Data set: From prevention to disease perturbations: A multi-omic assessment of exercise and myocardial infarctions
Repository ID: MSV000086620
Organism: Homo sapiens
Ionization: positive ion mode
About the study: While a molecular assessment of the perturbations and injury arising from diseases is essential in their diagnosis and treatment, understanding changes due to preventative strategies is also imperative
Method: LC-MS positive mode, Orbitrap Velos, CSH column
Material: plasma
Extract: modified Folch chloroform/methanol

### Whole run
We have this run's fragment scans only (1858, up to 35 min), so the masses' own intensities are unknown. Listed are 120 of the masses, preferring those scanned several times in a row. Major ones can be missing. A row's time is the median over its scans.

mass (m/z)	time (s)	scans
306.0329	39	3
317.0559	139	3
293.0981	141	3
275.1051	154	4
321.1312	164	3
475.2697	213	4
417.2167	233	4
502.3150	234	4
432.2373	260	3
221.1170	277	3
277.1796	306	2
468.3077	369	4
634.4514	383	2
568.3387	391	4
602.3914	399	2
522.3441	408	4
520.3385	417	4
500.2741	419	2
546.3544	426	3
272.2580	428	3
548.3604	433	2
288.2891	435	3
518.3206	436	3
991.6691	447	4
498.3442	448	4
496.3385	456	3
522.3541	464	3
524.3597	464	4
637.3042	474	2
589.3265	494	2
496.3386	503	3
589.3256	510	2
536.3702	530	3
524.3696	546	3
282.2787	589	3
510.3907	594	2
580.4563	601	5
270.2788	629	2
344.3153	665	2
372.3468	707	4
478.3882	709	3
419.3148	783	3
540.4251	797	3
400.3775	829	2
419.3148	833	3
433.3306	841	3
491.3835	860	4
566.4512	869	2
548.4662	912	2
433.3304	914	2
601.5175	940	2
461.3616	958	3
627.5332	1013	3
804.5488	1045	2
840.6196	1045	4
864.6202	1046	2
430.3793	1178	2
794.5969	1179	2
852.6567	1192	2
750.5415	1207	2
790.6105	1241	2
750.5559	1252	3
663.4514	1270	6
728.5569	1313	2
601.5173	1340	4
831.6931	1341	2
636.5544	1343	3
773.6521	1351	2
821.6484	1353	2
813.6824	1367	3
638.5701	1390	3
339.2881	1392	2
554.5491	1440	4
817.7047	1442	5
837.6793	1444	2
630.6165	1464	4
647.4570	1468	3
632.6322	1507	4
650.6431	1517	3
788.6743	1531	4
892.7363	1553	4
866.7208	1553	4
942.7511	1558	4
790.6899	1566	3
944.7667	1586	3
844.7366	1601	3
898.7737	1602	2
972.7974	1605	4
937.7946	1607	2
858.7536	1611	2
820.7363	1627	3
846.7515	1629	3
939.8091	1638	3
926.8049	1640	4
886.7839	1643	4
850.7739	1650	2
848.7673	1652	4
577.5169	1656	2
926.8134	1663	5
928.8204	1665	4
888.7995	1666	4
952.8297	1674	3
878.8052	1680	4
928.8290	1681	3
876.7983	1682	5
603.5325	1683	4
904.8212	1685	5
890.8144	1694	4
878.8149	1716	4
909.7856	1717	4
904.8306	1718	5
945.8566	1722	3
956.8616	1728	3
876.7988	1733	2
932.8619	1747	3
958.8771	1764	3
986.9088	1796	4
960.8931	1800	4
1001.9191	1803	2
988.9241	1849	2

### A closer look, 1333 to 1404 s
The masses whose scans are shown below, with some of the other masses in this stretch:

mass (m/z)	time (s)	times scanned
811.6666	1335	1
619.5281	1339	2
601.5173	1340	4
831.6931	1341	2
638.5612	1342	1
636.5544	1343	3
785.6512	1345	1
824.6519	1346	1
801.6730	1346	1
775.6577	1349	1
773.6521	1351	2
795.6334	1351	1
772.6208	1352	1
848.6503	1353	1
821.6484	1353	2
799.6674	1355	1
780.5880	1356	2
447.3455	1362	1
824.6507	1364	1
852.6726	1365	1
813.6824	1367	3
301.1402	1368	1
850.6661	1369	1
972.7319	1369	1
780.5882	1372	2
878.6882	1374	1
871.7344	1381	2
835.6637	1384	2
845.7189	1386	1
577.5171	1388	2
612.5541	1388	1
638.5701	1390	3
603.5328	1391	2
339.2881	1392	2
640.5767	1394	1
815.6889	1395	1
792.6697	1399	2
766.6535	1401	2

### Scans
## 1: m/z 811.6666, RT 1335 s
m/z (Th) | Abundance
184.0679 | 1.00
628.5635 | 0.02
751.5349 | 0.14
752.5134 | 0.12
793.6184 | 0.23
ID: Tentative composition C47H92N2O6P+. A better scan would help confirm this.

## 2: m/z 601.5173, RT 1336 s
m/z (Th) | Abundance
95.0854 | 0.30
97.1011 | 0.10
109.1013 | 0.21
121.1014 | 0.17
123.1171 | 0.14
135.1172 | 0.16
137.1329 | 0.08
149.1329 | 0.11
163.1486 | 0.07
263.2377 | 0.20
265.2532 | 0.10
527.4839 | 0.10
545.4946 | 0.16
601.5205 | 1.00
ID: Tentative composition C39H69O4+. Confidence 0.85.
Peak formulas, by exact mass: 95.0854 = C7H11+; 97.1011 = C7H13+; 109.1013 = C8H13+; 121.1014 = C9H13+; 123.1171 = C9H15+; 135.1172 = C10H15+; 137.1329 = C10H17+; 149.1329 = C11H17+; 163.1486 = C12H19+; 263.2377 = C18H31O+; 265.2532 = C18H33O+; 527.4839 = C36H63O2+ loss of C3H6O2; 545.4946 = C36H65O3+ loss of C3H4O; 601.5205 = precursor

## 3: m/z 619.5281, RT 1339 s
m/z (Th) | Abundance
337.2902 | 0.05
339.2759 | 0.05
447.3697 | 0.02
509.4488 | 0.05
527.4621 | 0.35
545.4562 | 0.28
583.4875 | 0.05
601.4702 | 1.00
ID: Tentative composition C39H71O5+. This ion alone may not settle the call. Some main peaks are unassigned, so the spectrum may be mixed.

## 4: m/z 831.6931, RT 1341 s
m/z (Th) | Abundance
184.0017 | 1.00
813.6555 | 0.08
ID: Tentative composition C47H96N2O7P+. A better scan would help confirm this.

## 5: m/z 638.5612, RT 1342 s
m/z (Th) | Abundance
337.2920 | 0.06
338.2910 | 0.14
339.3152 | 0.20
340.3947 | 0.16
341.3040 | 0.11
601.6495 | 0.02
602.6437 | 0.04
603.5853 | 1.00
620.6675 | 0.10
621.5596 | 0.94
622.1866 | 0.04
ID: Tentative composition C39H74NO5+. The selected precursor is its M+2 isotope peak.

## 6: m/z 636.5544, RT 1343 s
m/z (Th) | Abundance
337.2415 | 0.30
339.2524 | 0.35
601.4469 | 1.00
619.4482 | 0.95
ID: Tentative composition C39H74NO5+. A better scan would help confirm this. Some main peaks are unassigned, so the spectrum may be mixed.

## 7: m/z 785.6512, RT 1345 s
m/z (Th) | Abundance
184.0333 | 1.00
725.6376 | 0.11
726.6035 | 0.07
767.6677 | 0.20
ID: Tentative composition C45H90N2O6P+. Some main peaks are unassigned, so the spectrum may be mixed.

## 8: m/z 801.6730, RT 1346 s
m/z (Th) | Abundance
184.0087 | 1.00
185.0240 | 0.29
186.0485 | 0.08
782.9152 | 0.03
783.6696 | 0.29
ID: Tentative composition C46H92N2O6P+. The selected precursor is its M+2 isotope peak.

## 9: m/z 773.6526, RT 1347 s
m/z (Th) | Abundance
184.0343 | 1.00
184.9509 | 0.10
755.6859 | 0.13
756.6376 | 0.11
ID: Tentative composition C44H90N2O6P+. A better scan would help confirm this. Some main peaks are unassigned, so the spectrum may be mixed.

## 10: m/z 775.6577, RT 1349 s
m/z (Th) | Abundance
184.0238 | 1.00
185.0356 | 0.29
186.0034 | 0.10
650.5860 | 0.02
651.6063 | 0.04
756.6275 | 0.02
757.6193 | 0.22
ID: Tentative composition C44H90N2O6P+. The selected precursor is its M+2 isotope peak.

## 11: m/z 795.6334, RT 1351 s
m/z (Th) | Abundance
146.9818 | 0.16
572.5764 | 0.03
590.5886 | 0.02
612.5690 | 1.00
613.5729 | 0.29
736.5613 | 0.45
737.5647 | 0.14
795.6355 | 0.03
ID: Ion C44H89N2NaO6P+, likely [M+Na]+ of C44H89N2O6P; structure open. Confidence 0.78. Likely class: Sphingolipids.
Peak formulas, by exact mass: 146.9818 = C2H5NaO4P+; 736.5613 = C41H80NNaO6P+ loss of C3H9N; 795.6355 = precursor

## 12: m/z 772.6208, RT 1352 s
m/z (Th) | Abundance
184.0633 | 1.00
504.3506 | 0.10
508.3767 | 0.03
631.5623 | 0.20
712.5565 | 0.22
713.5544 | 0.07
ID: Composition C44H87NO7P+; not identified further. A better scan would help confirm this.

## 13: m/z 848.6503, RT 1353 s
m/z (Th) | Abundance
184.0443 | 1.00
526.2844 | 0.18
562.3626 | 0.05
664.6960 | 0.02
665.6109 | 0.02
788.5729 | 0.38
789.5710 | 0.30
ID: Tentative composition C50H91NO7P+. A better scan would help confirm this.

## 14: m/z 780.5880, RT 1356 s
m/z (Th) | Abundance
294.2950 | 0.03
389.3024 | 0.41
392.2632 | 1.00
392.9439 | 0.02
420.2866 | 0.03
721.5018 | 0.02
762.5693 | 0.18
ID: Tentative composition C45H83NO7P+.

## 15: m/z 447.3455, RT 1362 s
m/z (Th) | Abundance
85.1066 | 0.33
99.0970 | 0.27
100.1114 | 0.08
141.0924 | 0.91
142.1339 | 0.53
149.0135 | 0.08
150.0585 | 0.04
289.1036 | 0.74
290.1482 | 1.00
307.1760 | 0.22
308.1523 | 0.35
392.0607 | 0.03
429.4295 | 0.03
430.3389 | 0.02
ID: By mass alone: 142.1339 C7H16N3+, 100.1114 C6H14N+.

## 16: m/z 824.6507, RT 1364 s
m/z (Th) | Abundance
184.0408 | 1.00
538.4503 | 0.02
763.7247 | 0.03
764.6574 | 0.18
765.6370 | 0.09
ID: Tentative composition C48H91NO7P+.

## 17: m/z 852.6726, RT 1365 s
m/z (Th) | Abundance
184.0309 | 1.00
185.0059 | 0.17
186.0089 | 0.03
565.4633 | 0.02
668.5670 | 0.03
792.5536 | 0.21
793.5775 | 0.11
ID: Tentatively the lipid PC O-42:5 (C50H92NO7P, [M+H]+). The selected precursor is its M+2 isotope peak. Confidence 0.68.

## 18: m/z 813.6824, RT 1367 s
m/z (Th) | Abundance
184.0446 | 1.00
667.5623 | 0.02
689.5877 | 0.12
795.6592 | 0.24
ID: Tentative composition C47H94N2O6P+. A better scan would help confirm this.

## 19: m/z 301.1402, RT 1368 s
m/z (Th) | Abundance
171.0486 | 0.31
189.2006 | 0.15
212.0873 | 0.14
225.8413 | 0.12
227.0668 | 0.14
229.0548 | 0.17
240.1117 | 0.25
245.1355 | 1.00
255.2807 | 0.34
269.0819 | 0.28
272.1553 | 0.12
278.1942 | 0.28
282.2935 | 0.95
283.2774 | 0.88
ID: Tentative composition C16H22NaO4+. A better scan would help confirm this.

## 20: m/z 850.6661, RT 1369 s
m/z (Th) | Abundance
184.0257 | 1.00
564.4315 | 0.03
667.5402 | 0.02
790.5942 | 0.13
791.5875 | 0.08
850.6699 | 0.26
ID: Tentative composition C50H93NO7P+. A better scan would help confirm this.

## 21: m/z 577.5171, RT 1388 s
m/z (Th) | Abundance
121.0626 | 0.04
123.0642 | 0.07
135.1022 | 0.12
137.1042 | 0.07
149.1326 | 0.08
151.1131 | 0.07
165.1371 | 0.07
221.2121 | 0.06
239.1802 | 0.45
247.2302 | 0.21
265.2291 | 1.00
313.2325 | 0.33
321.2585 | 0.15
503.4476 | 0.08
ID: Tentative composition C37H69O4+. Some main peaks are unassigned, so the spectrum may be mixed.

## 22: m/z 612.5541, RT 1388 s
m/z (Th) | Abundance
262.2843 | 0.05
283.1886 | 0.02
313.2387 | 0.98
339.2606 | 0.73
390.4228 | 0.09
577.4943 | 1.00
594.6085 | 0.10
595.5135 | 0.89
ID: Tentative composition C37H74NO5+. A better scan would help confirm this.

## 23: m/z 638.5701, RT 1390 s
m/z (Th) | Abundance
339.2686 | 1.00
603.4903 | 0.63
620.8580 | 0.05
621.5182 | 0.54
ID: Composition C39H76NO5+; not identified further. A better scan would help confirm this. Some main peaks are unassigned, so the spectrum may be mixed.

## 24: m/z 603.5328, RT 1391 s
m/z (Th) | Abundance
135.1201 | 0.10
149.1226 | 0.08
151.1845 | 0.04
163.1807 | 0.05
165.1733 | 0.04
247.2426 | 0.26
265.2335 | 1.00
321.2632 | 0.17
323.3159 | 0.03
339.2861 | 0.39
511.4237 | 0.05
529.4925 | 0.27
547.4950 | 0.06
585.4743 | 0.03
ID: Tentative composition C39H71O4+. Some main peaks are unassigned, so the spectrum may be mixed.

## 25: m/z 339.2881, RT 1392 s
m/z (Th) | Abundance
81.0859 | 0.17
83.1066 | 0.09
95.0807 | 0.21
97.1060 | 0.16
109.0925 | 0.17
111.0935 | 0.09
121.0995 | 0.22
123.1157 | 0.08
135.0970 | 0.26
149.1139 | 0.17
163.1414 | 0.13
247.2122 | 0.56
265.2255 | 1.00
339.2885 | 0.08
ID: Composition C21H39O3+; not identified further. A better scan would help confirm this. Some main peaks are unassigned, so the spectrum may be mixed.

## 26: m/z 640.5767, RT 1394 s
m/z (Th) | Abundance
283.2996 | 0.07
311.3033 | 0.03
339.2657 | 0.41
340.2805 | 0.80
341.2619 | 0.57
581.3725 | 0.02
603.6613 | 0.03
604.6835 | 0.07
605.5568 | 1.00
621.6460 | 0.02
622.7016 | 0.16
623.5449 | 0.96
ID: Tentative composition C39H76NO5+. The selected precursor is its M+2 isotope peak.

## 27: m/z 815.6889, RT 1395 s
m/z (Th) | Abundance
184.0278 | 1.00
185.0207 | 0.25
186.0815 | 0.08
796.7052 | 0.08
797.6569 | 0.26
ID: Tentatively the lipid SM 42:2;O2 (C47H93N2O6P, [M+H]+). The selected precursor is its M+2 isotope peak. Confidence 0.56.

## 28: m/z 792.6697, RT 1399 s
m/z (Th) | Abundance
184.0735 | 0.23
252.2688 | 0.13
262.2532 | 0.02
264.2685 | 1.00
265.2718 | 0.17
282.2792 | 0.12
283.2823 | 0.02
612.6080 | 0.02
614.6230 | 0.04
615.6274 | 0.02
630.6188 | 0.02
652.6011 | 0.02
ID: Tentatively the lipid HexCer 42:2;O2 (C48H91NO8, [M+H-H2O]+). Confidence 0.70.
Peak formulas, by exact mass: 252.2688 = C17H34N+; 264.2685 = C18H34N+; 282.2792 = C18H36NO+

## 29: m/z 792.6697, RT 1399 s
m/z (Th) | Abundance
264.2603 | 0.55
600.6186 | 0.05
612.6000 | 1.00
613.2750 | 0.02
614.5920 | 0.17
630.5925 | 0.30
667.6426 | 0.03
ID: Composition C48H90NO7+; not identified further. A better scan would help confirm this.

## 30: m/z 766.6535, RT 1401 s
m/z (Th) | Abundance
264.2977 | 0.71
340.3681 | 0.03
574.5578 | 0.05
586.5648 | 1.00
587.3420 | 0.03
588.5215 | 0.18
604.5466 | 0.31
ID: Composition C46H88NO7+; not identified further. A better scan would help confirm this.

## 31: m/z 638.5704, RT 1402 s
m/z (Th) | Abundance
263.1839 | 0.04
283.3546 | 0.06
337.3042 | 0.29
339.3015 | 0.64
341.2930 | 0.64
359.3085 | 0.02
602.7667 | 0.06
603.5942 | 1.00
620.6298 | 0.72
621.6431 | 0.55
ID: Composition C39H76NO5+; not identified further. A better scan would help confirm this. Some main peaks are unassigned, so the spectrum may be mixed.

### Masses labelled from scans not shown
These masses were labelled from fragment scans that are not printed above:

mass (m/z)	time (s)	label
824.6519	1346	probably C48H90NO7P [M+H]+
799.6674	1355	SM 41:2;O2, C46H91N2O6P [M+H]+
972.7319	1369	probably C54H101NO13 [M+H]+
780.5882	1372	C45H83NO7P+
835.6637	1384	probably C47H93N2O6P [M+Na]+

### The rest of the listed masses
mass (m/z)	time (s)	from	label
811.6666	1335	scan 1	tentatively C47H92N2O6P+
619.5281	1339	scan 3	tentatively C39H71O5+ (the spectrum may be mixed)
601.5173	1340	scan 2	tentatively C39H69O4+
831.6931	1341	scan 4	tentatively C47H96N2O7P+
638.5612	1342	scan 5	perhaps an isotope peak of C39H74NO5+
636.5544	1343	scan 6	tentatively C39H74NO5+ (the spectrum may be mixed)
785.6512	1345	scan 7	tentatively C45H90N2O6P+ (the spectrum may be mixed)
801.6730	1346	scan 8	perhaps an isotope peak of C46H92N2O6P+
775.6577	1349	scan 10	perhaps an isotope peak of C44H90N2O6P+
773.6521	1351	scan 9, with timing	probably [M+H]+ of the molecule that gives 795.6334 (C44H89N2O6P)
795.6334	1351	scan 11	probably C44H89N2O6P [M+Na]+
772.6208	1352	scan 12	probably C44H87NO7P+
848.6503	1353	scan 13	tentatively C50H91NO7P+
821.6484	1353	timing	probably [M+Na]+ of the molecule that gives 799.6674 (SM 41:2;O2)
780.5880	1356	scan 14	tentatively C45H83NO7P+
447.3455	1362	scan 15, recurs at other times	not assigned (perhaps background, or a peak's tail)
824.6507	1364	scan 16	tentatively C48H91NO7P+
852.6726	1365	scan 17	perhaps an isotope peak of C50H93NO7P+
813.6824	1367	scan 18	tentatively C47H94N2O6P+
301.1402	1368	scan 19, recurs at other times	tentatively C16H22NaO4+ (perhaps background, or a peak's tail)
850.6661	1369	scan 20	tentatively C50H93NO7P+
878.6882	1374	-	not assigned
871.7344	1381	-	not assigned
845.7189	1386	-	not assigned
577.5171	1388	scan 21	tentatively C37H69O4+ (the spectrum may be mixed)
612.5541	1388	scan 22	tentatively C37H74NO5+
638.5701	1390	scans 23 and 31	probably C39H76NO5+ (the spectrum may be mixed)
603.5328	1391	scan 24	tentatively C39H71O4+ (the spectrum may be mixed)
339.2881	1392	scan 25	probably C21H39O3+ (the spectrum may be mixed)
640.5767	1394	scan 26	perhaps an isotope peak of C39H76NO5+
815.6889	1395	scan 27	perhaps an isotope peak of C47H94N2O6P+
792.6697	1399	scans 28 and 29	tentatively HexCer 42:2;O2, C48H91NO8 [M+H-H2O]+
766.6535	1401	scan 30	probably C46H88NO7+

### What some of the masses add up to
- At 1351 s, 2 masses probably come from one molecule, C44H89N2O6P: 795.6334 [M+Na]+ and 773.6521 [M+H]+.
- At 1355 s, 2 masses probably come from one molecule, SM 41:2;O2 (C46H91N2O6P): 799.6674 [M+H]+ and 821.6484 [M+Na]+.